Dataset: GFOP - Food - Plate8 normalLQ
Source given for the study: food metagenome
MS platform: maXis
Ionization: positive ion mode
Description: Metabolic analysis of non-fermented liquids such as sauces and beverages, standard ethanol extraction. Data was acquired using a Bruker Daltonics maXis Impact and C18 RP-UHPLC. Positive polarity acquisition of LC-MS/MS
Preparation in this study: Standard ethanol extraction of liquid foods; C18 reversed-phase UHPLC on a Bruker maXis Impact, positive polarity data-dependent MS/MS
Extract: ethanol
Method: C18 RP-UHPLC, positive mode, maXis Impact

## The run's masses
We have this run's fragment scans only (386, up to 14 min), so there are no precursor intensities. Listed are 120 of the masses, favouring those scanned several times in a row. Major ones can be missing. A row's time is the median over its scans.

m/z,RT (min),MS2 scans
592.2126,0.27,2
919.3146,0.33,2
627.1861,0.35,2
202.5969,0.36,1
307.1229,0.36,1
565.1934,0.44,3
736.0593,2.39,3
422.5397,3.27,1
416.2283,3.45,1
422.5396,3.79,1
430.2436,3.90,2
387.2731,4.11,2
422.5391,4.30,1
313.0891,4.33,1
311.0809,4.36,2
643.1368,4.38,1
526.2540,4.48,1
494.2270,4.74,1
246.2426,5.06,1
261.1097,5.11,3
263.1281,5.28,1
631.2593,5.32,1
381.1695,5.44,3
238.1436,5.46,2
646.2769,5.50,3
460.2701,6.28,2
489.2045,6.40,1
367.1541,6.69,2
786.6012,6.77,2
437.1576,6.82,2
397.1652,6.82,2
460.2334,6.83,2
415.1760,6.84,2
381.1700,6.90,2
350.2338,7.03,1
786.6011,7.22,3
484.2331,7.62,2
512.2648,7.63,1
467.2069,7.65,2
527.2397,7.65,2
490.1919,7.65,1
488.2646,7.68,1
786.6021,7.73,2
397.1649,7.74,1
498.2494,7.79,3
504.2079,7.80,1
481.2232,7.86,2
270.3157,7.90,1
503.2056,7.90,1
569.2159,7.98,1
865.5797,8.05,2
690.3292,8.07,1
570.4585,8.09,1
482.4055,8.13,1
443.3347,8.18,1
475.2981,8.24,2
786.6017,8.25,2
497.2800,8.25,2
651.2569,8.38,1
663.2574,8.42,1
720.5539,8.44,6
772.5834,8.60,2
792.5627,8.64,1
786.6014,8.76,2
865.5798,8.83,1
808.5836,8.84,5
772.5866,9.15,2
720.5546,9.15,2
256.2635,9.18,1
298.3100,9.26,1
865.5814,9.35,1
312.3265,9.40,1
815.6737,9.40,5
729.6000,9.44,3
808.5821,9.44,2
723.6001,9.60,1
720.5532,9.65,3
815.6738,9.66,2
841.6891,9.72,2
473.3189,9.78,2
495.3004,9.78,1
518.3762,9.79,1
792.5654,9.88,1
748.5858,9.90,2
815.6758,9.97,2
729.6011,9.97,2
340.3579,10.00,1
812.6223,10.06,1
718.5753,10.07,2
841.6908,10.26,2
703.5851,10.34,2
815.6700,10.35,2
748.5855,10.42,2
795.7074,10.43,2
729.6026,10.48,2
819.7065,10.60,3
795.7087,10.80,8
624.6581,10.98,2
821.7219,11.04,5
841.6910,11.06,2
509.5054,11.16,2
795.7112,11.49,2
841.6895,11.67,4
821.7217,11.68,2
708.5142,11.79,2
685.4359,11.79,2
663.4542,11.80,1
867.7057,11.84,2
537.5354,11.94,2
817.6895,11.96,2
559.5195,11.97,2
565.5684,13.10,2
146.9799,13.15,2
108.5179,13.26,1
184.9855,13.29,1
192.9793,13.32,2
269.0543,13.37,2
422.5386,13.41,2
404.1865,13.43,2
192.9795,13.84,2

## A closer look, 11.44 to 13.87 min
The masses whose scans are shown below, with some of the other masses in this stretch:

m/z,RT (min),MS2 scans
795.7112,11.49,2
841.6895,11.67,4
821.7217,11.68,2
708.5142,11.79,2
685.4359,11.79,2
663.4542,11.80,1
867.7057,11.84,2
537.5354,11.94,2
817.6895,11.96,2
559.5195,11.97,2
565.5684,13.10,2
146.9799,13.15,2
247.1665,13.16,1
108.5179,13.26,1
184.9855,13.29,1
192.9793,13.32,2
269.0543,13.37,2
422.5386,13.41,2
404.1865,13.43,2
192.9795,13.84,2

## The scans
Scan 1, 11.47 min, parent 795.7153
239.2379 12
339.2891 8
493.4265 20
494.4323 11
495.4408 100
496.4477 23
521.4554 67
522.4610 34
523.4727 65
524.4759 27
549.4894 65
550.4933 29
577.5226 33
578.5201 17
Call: Unknown.

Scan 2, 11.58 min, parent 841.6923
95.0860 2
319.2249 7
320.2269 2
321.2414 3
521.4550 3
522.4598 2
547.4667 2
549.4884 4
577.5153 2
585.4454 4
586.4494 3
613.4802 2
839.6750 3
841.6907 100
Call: Ion formula probably C53H93O7+. (p = 0.70).
Chance of each structure for C53H92O7 [M+H]+: CCCCCCCCCCCCCCCC(=O)OCC(COC(=O)CCCCCCCCCCCCCCC)OC(=O)C(C)=CCCCCCCCOCc1ccccc1, p=10%; something else, p=90%
Peak assignments: 841.6907 C53H93O7+ (precursor); 613.4802 C39H65O5+; 577.5153 C37H69O4+; 549.4884 C35H65O4+; 521.4550 C33H61O4+; 321.2414 C20H33O3+; 319.2249 C20H31O3+; 95.0860 C7H11+

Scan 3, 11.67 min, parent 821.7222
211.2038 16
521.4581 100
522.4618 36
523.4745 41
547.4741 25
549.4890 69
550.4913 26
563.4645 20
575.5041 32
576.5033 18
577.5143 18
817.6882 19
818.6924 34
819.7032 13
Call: Ion formula probably C51H97O7+.
Peak assignments: 575.5041 C37H67O4+; 563.4645 C35H63O5+; 549.4890 C35H65O4+; 547.4741 C35H63O4+; 521.4581 C33H61O4+

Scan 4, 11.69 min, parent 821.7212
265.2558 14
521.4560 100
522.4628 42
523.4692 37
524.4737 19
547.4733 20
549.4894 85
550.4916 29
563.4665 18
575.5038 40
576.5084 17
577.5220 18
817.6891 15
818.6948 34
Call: Ion formula probably C51H97O7+.
Peak assignments: 575.5038 C37H67O4+; 563.4665 C35H63O5+; 549.4894 C35H65O4+; 547.4733 C35H63O4+; 523.4692 C33H63O4+; 521.4560 C33H61O4+

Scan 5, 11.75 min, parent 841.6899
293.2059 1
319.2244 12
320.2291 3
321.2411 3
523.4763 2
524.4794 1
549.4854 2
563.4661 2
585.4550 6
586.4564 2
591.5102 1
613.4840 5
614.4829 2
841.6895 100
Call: Ion formula probably C53H93O7+. This scan alone may not settle the call. (p = 0.69).
Peak assignments: 841.6895 C53H93O7+ (precursor); 613.4840 C39H65O5+; 591.5102 C41H67O2+; 563.4661 C35H63O5+; 549.4854 C35H65O4+; 321.2411 C20H33O3+; 319.2244 C20H31O3+

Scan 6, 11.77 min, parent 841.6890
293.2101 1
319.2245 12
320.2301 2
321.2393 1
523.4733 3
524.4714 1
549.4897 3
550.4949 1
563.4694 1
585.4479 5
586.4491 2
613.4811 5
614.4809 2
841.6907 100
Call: Ion formula probably C53H93O7+. This scan alone may not settle the call. (p = 0.66).
Peak assignments: 841.6907 C53H93O7+ (precursor); 613.4811 C39H65O5+; 585.4479 C37H61O5+; 549.4897 C35H65O4+; 523.4733 C33H63O4+; 319.2245 C20H31O3+; 293.2101 C18H29O3+

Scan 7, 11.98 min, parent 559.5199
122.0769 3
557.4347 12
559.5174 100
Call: Ion formula C34H68N2NaO2+; adduct and structure open. This ion alone may not settle the call.

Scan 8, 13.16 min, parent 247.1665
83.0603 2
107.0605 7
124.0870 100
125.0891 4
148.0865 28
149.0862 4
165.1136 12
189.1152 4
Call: Ion formula probably C12H19N6+. (p = 0.74).
Peak assignments: 165.1136 C8H13N4+ (C4H6N2 lost); 148.0865 C8H10N3+ (C4H9N3 lost); 124.0870 C6H10N3+ (C6H9N3 lost); 107.0605 C6H7N2+ (C6H12N4 lost)

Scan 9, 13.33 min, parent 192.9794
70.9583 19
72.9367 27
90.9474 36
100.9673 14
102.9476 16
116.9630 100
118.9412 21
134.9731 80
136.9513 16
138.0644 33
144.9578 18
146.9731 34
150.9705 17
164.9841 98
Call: Reads as inorganic or metal-containing ion. (p = 0.80)

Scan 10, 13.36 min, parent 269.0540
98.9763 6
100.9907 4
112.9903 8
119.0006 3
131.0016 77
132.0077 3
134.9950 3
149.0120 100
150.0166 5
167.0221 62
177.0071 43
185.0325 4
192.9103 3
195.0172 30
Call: Reads as metal adduct ion. (p = 0.70)

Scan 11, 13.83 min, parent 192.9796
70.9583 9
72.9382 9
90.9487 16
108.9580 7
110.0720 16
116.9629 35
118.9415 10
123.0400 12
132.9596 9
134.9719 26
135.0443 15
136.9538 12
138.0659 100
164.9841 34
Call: Reads as inorganic or metal-containing ion. (p = 0.80)

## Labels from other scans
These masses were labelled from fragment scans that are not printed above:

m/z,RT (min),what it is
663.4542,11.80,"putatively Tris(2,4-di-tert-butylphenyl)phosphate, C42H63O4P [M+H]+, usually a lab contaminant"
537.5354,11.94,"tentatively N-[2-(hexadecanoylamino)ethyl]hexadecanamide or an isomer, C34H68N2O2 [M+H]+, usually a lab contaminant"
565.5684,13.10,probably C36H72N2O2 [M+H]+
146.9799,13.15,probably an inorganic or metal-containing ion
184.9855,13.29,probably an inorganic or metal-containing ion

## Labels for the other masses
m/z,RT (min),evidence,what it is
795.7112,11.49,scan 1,unknown
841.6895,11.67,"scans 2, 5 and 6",tentatively C53H93O7+
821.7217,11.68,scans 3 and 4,tentatively C51H97O7+
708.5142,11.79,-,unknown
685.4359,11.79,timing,"probably [M+Na]+ of the molecule that gives 663.4542 (putatively Tris(2,4-di-tert-butylphenyl)phosphate), usually a lab contaminant"
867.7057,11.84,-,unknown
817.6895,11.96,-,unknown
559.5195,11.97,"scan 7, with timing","probably [M+Na]+ of the molecule that gives 537.5354 (tentatively N-[2-(hexadecanoylamino)ethyl]hexadecanamide or an isomer), usually a lab contaminant"
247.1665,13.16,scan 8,tentatively C12H19N6+
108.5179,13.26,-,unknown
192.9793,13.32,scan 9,probably an inorganic or metal-containing ion
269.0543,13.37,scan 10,probably a metal adduct ion
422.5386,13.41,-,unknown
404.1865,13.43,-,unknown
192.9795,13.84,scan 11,probably an inorganic or metal-containing ion

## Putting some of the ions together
- At 11.80 min, 2 masses probably come from one molecule, putatively Tris(2,4-di-tert-butylphenyl)phosphate (C42H63O4P), usually a lab contaminant: 663.4542 [M+H]+ and 685.4359 [M+Na]+.
- At 11.94 min, 2 masses probably come from one molecule, tentatively N-[2-(hexadecanoylamino)ethyl]hexadecanamide or an isomer (C34H68N2O2), usually a lab contaminant: 537.5354 [M+H]+ and 559.5195 [M+Na]+.